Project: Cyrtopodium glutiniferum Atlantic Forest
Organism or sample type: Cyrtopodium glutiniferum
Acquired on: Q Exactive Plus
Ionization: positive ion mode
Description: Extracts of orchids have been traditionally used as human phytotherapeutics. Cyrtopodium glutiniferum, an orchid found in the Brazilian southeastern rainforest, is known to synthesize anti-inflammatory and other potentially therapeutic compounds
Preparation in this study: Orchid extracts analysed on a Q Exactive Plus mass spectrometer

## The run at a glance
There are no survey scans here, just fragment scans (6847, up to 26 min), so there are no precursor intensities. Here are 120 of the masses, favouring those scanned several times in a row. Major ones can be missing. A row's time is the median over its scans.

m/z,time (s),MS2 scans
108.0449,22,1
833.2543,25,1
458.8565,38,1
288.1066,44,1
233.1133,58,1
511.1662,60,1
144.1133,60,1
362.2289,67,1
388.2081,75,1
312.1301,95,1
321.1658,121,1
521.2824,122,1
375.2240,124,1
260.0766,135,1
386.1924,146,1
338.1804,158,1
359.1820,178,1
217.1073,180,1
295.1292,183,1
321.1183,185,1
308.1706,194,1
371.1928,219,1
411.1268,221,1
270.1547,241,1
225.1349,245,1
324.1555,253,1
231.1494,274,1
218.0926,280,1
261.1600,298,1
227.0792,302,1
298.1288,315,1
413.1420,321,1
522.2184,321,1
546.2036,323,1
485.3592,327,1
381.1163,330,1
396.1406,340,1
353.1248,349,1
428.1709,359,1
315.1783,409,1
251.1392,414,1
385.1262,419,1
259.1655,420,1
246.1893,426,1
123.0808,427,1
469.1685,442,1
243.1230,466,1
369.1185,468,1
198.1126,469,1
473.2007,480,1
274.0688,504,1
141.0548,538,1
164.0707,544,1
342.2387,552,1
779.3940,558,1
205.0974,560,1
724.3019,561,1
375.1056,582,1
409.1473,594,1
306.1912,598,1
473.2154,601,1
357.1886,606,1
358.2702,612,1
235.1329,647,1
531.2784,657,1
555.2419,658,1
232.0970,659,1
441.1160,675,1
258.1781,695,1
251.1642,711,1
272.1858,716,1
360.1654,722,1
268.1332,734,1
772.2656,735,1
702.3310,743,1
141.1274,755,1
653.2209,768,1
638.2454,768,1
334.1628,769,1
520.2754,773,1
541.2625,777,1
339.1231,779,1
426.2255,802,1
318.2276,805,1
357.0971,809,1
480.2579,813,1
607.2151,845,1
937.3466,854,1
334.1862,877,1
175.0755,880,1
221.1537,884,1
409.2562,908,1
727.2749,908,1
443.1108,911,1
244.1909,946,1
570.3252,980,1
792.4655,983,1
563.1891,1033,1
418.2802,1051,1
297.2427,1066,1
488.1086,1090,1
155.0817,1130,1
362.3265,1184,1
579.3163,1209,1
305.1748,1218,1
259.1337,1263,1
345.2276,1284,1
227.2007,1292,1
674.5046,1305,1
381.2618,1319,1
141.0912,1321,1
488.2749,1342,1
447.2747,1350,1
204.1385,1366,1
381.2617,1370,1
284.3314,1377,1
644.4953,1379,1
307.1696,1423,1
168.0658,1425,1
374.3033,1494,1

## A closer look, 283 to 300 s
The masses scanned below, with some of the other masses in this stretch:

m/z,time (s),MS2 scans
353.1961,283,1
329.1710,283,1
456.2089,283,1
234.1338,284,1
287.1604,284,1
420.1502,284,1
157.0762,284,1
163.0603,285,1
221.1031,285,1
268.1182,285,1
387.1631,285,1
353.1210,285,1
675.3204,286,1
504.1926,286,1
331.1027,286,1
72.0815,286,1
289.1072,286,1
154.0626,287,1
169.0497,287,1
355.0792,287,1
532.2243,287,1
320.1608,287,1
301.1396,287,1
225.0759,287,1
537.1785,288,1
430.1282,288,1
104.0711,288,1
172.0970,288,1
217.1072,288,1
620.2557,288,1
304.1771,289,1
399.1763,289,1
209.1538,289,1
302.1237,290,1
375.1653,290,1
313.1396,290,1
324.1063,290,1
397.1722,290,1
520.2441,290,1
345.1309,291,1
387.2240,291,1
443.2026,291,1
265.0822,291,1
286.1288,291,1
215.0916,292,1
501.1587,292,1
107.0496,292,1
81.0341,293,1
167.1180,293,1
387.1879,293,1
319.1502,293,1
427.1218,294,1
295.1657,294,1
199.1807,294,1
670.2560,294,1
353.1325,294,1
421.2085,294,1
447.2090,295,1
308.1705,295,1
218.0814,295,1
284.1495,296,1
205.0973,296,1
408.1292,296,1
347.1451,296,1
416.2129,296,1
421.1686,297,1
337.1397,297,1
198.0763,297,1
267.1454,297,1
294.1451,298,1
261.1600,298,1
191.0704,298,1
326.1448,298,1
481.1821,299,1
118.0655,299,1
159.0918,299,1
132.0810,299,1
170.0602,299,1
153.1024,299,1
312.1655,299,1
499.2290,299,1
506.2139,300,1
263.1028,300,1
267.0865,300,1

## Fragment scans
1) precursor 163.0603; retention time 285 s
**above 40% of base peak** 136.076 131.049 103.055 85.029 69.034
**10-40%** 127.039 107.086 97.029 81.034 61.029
Composition C6H11O5+; not identified further.

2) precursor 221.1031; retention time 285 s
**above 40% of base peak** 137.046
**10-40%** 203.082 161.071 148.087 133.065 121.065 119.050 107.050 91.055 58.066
Low-mass fragments fit 161.071 C9H9N2O+, 137.046 C5H5N4O+. Tentative formulas, best first: C10H13N4O2+ 0.20.

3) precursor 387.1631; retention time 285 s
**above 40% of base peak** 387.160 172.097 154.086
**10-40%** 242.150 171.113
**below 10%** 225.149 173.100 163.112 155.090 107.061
Low-mass fragments fit 172.097 C8H14NO3+, 154.086 C8H12NO2+, 107.061 C6H7N2+.

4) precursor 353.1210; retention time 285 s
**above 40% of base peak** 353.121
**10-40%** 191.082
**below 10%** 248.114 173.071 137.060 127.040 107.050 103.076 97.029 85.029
Low-mass fragments fit 127.040 C6H7O3+, 107.050 C7H7O+, 103.076 C5H11O2+, 97.029 C5H5O2+, 85.029 C4H5O2+.

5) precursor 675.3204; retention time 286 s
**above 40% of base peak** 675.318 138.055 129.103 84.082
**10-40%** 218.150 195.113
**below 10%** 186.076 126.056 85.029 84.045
Low-mass fragments fit 138.055 C7H8NO2+, 129.103 C6H13N2O+, 126.056 C6H8NO2+, 85.029 C4H5O2+, 84.082 C5H10N+, 84.045 C4H6NO+.

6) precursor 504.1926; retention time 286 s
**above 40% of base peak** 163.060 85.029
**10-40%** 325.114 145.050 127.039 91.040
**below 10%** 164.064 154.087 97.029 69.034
Ion formula probably C18H34NO15+. Confidence 0.79.
Annotated peaks:
69.034 C4H5O+
85.029 C4H5O2+
91.040 C3H7O3+
97.029 C5H5O2+
127.039 C6H7O3+
145.050 C6H9O4+
154.087 C8H12NO2+
163.060 C6H11O5+
325.114 C12H21O10+

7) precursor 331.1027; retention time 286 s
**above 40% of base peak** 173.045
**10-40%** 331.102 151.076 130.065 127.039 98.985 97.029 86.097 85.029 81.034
Low-mass fragments fit 130.065 C9H8N+, 127.039 C6H7O3+, 97.029 C5H5O2+, 86.097 C5H12N+, 85.029 C4H5O2+, 81.034 C5H5O+.

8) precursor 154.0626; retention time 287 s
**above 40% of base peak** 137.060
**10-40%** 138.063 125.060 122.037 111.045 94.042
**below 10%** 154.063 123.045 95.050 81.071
Mass differences fit CH4O to 122.037, C2H4O2 to 94.042. Low-mass fragments fit 125.060 C7H9O2+, 111.045 C6H7O2+, 95.050 C6H7O+.

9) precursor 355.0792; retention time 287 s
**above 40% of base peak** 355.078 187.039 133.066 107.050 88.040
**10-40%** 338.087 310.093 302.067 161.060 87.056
Low-mass fragments fit 107.050 C7H7O+, 88.040 C3H6NO2+, 87.056 C3H7N2O+.

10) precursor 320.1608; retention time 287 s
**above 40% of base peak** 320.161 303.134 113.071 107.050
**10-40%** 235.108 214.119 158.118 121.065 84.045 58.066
Ion formula probably C16H22N3O4+. The call may need more than this one scan. Confidence 0.75.
Structure candidates for C16H21N3O4 [M+H]+, most likely first:
8% Gly-Phe-Pro, NCC(=O)NC(Cc1ccccc1)C(=O)N1CCCC1C(=O)O
3% Gly-Pro-Phe, NCC(=O)N1CCCC1C(=O)NC(Cc1ccccc1)C(=O)O
89% other
Annotated peaks:
58.066 C3H8N+
84.045 C4H6NO+
107.050 C7H7O+
113.071 C5H9N2O+
121.065 C8H9O+
158.118 C8H16NO2+
214.119 C9H16N3O3+
235.108 C12H15N2O3+ (loss of C4H7NO)
320.161 C16H22N3O4+ (precursor)

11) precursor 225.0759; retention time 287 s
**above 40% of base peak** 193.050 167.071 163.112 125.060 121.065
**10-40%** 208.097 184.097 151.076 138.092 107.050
Ion formula probably C11H13O5+. May be an in-source fragment. Confidence 0.79.
Annotated peaks:
107.050 C7H7O+
121.065 C8H9O+
125.060 C7H9O2+
151.076 C9H11O2+ (loss of C2H2O3)
167.071 C9H11O3+ (loss of C2H2O2)
193.050 C10H9O4+ (loss of CH4O)

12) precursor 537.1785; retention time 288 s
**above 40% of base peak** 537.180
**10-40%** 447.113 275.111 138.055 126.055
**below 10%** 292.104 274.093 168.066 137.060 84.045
Low-mass fragments fit 168.066 C8H10NO3+, 138.055 C7H8NO2+, 126.055 C6H8NO2+, 84.045 C4H6NO+. Tentative formulas, best first: C18H37N2O12S2+ 0.10.

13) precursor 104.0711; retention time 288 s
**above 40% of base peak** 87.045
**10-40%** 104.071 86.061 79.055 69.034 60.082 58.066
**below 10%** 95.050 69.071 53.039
[M+H]+ of C4H9NO2; a weak lead is gamma-Aminobutyric acid, NCCCC(=O)O or something close to it. Confidence 0.51. Class: Carboxylic acids and derivatives.
Structure candidates for C4H9NO2 [M+H]+, most likely first:
39% gamma-Aminobutyric acid, NCCCC(=O)O
61% other
Annotated peaks:
58.066 C3H8N+ (loss of CH2O2)
60.082 C3H10N+ (loss of CO2)
69.034 C4H5O+ (loss of H2O + NH3)
86.061 C4H8NO+ (loss of H2O)
87.045 C4H7O2+ (loss of NH3)
104.071 C4H10NO2+ (precursor)

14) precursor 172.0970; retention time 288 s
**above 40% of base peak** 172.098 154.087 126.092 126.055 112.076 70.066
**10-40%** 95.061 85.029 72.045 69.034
Ion C8H14NO3+, likely [M+H]+ of C8H13NO3; structure open. Confidence 0.83.
Annotated peaks:
69.034 C4H5O+
70.066 C4H8N+
72.045 C3H6NO+
85.029 C4H5O2+ (loss of C4H9NO)
112.076 C6H10NO+ (loss of C2H4O2)
126.055 C6H8NO2+ (loss of C2H6O)
126.092 C7H12NO+ (loss of CH2O2)
154.087 C8H12NO2+ (loss of H2O)
172.098 C8H14NO3+ (precursor)

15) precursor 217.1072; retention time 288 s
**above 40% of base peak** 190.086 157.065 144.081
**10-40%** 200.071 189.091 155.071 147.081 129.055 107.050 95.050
Low-mass fragments fit 155.071 C8H11O3+, 144.081 C10H10N+, 129.055 C6H9O3+, 95.050 C6H7O+.

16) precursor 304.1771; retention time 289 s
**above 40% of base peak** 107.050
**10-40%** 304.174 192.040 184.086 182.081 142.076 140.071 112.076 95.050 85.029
Low-mass fragments fit 140.071 C7H10NO2+, 112.076 C6H10NO+, 95.050 C6H7O+, 85.029 C4H5O2+.

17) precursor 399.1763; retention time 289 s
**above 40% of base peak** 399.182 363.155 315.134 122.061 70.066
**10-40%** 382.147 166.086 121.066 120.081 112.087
Low-mass fragments fit 122.061 C7H8NO+, 121.066 C8H9O+, 120.081 C8H10N+, 112.087 C5H10N3+, 70.066 C4H8N+.

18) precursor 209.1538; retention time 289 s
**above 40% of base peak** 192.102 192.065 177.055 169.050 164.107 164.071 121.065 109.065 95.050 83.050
Low-mass fragments fit 164.107 C10H14NO+, 121.065 C8H9O+, 109.065 C7H9O+, 95.050 C6H7O+, 83.050 C5H7O+.

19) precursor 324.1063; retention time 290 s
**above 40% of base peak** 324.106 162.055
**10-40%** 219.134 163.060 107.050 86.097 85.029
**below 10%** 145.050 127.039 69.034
Ion C13H19NNaO7+, likely [M+Na]+ of C13H19NO7; structure open. This ion alone may not settle the call. Confidence 0.78.
Annotated peaks:
69.034 C4H5O+
85.029 C4H5O2+
86.097 C5H12N+
107.050 C7H7O+
127.039 C6H7O3+
145.050 C6H9O4+
162.055 C9H8NO2+
324.106 C13H19NNaO7+ (precursor)

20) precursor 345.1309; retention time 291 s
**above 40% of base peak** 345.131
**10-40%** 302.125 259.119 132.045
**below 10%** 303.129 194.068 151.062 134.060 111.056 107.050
Mass differences fit HNCO to 302.125. Tentative formulas, best first: C15H17N6O4+ 0.84. The first would be C15H16N6O4 as [M+H]+. Under C15H17N6O4+: fragments: 302.125 C14H16N5O3+, 259.119 C13H15N4O2+, 194.068 C7H8N5O2+, 151.062 C6H7N4O+, 134.060 C8H8NO+, 132.045 C8H6NO+, 111.056 C5H7N2O+, 107.050 C7H7O+.

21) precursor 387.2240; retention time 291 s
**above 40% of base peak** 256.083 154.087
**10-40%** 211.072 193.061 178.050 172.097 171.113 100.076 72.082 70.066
Ion C17H31N4O6+, likely [M+H]+ of C17H30N4O6; structure open. A better scan would help confirm this. Confidence 0.75.
Annotated peaks:
70.066 C4H8N+
72.082 C4H10N+
100.076 C5H10NO+
154.087 C8H12NO2+
171.113 C8H15N2O2+
172.097 C8H14NO3+
178.050 C9H8NO3+
193.061 C9H9N2O3+
211.072 C9H11N2O4+
256.083 C11H14NO6+

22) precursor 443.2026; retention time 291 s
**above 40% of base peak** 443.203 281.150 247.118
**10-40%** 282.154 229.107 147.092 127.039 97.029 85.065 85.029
Mass differences fit C6H10O5 to 281.150. Low-mass fragments fit 147.092 C9H11N2+, 127.039 C6H7O3+, 97.029 C5H5O2+, 85.065 C5H9O+, 85.029 C4H5O2+.

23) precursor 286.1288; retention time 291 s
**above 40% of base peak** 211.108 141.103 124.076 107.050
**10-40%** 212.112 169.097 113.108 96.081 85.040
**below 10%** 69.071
Ion formula probably C13H20NO6+. A better scan would help confirm this. Some main peaks are unassigned, so the spectrum may be mixed.

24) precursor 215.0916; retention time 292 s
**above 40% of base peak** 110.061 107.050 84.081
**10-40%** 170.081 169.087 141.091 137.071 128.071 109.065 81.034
Mass differences fit CH2O2 to 169.087, C2H2O3 to 141.091. Low-mass fragments fit 169.087 C9H13O3+, 141.091 C8H13O2+, 137.071 C7H9N2O+, 110.061 C6H8NO+, 109.065 C7H9O+, 107.050 C7H7O+, 84.081 C5H10N+, 81.034 C5H5O+.

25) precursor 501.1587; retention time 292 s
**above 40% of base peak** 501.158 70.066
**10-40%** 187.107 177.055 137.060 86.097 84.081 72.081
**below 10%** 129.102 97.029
Low-mass fragments fit 97.029 C5H5O2+, 86.097 C5H12N+, 84.081 C5H10N+, 72.081 C4H10N+.

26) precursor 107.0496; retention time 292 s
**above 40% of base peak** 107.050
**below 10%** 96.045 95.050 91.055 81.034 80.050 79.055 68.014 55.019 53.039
Composition C7H7O+; not identified further. Confidence 0.98.
Annotated peaks:
53.039 C4H5+ (loss of C3H2O)
55.019 C3H3O+ (loss of C4H4)
79.055 C6H7+ (loss of CO)
81.034 C5H5O+ (loss of C2H2)
107.050 C7H7O+ (precursor)

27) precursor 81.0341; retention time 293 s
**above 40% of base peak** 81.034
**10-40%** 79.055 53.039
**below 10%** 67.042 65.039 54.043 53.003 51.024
Mass differences fit CO to 53.039.

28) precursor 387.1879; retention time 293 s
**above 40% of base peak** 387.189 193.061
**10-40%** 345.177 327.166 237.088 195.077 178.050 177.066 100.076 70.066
Ion C16H27N4O7+, likely [M+H]+ of C16H26N4O7; structure open. Confidence 0.77.
Annotated peaks:
70.066 C4H8N+
100.076 C5H10NO+
177.066 C9H9N2O2+
178.050 C9H8NO3+
193.061 C9H9N2O3+
195.077 C9H11N2O3+
237.088 C11H13N2O4+
387.189 C16H27N4O7+ (precursor)

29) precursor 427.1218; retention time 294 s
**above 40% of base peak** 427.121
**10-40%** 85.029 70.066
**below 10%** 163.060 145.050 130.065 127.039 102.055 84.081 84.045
Low-mass fragments fit 130.065 C9H8N+, 127.039 C6H7O3+, 102.055 C4H8NO2+, 85.029 C4H5O2+, 84.081 C5H10N+, 84.045 C4H6NO+.

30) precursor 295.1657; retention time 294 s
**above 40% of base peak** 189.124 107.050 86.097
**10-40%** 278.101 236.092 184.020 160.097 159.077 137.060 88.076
Ion C15H23N2O4+, likely [M+H]+ of C15H22N2O4; structure open. Confidence 0.77.
Annotated peaks:
86.097 C5H12N+
88.076 C4H10NO+
107.050 C7H7O+
137.060 C8H9O2+
159.077 C6H11N2O3+
160.097 C7H14NO3+
189.124 C8H17N2O3+
236.092 C12H14NO4+ (loss of C3H9N)

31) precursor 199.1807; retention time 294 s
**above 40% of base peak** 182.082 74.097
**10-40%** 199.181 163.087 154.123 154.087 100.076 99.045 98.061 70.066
Ion C11H23N2O+, likely [M+H]+ of C11H22N2O; structure open. A better scan would help confirm this. Confidence 0.91.
Structure candidates for C11H22N2O [M+H]+, most likely first:
15% 3-cyclohexyl-1,1-diethylurea, CCN(CC)C(=O)NC1CCCCC1
5% 3-(cyclopentylmethyl)-1,1-diethylurea, CCN(CC)C(=O)NCC1CCCC1
80% other
Annotated peaks:
70.066 C4H8N+
74.097 C4H12N+
98.061 C5H8NO+
100.076 C5H10NO+ (loss of C6H13N)
154.123 C9H16NO+ (loss of C2H7N)
199.181 C11H23N2O+ (precursor)

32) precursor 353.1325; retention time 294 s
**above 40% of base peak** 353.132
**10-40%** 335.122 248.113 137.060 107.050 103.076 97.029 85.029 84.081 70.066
Low-mass fragments fit 107.050 C7H7O+, 103.076 C5H11O2+, 97.029 C5H5O2+, 85.029 C4H5O2+, 84.081 C5H10N+, 70.066 C4H8N+. Tentative formulas, best first: C12H25N4O4S2+ 0.28.

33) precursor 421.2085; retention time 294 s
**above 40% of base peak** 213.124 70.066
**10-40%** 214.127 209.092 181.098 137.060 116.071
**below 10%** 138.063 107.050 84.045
Ion C20H29N4O6+, likely [M+H]+ of C20H28N4O6; structure open. Confidence 0.86. Class: Polypeptides.
Structure candidates for C20H28N4O6 [M+H]+, most likely first:
10% O=C1CCC(C(=O)N2CCCC2C(=O)N2CCCC2C(=O)N2CCCC2C(=O)O)N1 (in silico)
90% other
Annotated peaks:
70.066 C4H8N+
84.045 C4H6NO+
107.050 C7H7O+
116.071 C5H10NO2+
137.060 C8H9O2+
181.098 C9H13N2O2+
209.092 C10H13N2O3+
213.124 C10H17N2O3+

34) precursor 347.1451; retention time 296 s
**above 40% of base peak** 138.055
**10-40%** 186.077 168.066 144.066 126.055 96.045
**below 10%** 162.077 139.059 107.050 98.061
[M+H-H2O]+ of C14H24N2O9; best candidate, uncertain: (NAM)-A, CC(=O)NC1C(O)OC(CO)C(O)C1OC(C)C(=O)NC(C)C(=O)O. Confidence 0.50. Class: Organooxygen compounds.
Structure candidates for C14H24N2O9 [M+H-H2O]+, most likely first:
50% (NAM)-A, CC(=O)NC1C(O)OC(CO)C(O)C1OC(C)C(=O)NC(C)C(=O)O
50% other
Annotated peaks:
96.045 C5H6NO+
98.061 C5H8NO+
107.050 C7H7O+
126.055 C6H8NO2+
138.055 C7H8NO2+
144.066 C6H10NO3+
162.077 C6H12NO4+
168.066 C8H10NO3+
186.077 C8H12NO4+

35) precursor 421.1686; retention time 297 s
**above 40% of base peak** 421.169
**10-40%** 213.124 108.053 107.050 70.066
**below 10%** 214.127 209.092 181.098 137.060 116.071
Low-mass fragments fit 116.071 C5H10NO2+, 107.050 C7H7O+, 70.066 C4H8N+.

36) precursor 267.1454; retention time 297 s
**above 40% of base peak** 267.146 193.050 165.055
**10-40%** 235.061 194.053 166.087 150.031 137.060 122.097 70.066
Low-mass fragments fit 122.097 C8H12N+.

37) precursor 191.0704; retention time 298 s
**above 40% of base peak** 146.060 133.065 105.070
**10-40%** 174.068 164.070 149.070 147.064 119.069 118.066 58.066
Composition C11H11O3+; not identified further.

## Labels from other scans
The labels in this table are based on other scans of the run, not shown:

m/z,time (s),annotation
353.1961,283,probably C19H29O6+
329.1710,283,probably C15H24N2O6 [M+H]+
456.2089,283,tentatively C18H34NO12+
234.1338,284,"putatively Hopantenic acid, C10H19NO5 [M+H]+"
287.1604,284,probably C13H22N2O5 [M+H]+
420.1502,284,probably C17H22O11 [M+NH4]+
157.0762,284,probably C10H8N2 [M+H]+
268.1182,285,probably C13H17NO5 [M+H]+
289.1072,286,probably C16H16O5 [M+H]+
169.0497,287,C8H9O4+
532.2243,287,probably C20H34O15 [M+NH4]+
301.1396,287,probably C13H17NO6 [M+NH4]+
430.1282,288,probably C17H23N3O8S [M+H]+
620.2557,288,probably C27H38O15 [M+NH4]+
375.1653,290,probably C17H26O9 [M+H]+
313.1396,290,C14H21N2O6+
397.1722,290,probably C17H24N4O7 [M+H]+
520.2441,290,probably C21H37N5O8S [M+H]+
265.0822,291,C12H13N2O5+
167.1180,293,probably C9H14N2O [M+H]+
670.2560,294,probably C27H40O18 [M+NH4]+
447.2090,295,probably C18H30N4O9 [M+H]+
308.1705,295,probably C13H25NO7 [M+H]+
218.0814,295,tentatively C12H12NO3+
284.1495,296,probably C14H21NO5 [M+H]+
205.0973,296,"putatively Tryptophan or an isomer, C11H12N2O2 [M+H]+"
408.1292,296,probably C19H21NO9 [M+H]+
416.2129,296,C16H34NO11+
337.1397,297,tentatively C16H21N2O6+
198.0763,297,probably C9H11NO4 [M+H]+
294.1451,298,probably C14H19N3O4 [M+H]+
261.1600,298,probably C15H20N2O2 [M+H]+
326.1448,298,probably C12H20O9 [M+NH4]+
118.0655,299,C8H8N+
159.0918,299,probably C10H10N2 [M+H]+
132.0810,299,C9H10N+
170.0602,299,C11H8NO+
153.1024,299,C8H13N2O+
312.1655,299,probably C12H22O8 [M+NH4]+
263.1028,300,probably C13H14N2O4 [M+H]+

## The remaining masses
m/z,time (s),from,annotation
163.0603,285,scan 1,probably C6H11O5+
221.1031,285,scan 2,unknown
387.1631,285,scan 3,unknown
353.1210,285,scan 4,unknown
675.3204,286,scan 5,unknown
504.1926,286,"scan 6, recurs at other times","tentatively C18H34NO15+ (perhaps background, or a peak's tail)"
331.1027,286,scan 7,unknown
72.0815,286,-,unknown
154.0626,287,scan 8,unknown
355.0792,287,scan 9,unknown
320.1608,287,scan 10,tentatively C16H22N3O4+
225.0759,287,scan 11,tentatively C11H13O5+
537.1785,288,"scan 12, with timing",probably [M+Na]+ of the molecule that gives 532.2243 (C20H34O15)
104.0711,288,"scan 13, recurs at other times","tentatively gamma-Aminobutyric acid or an isomer, C4H9NO2 [M+H]+ (perhaps background, or a peak's tail)"
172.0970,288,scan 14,probably C8H13NO3 [M+H]+
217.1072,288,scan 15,unknown
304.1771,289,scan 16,unknown
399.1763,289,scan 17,unknown
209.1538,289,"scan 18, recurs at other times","unknown (perhaps background, or a peak's tail)"
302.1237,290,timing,probably [M+H]+ of the molecule that gives 324.1063 (C13H19NO7)
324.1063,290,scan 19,probably C13H19NO7 [M+Na]+
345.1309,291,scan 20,unknown
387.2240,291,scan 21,probably C17H30N4O6 [M+H]+
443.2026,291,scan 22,unknown
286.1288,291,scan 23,tentatively C13H20NO6+ (the spectrum may be mixed)
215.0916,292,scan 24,unknown
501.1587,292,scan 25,unknown
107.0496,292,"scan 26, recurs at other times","C7H7O+ (perhaps background, or a peak's tail)"
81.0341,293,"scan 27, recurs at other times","unknown (perhaps background, or a peak's tail)"
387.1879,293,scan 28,probably C16H26N4O7 [M+H]+
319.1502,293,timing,probably [M+NH4]+ of the molecule that gives 324.1063 (C13H19NO7)
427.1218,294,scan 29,unknown
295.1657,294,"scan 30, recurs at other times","probably C15H22N2O4 [M+H]+ (perhaps background, or a peak's tail)"
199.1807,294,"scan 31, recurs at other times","probably C11H22N2O [M+H]+ (perhaps background, or a peak's tail)"
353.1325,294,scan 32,unknown
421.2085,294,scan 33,probably C20H28N4O6 [M+H]+
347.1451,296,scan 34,"tentatively (NAM)-A, C14H24N2O9 [M+H-H2O]+"
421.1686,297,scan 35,unknown
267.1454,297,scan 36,unknown
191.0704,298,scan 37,probably C11H11O3+
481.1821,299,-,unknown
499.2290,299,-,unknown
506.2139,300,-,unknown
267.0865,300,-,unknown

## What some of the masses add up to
- At 287 s, 2 masses probably come from one molecule, C20H34O15: 532.2243 [M+NH4]+ and 537.1785 [M+Na]+.
- At 290 s, 3 masses probably come from one molecule, C13H19NO7: 324.1063 [M+Na]+, 302.1237 [M+H]+ and 319.1502 [M+NH4]+.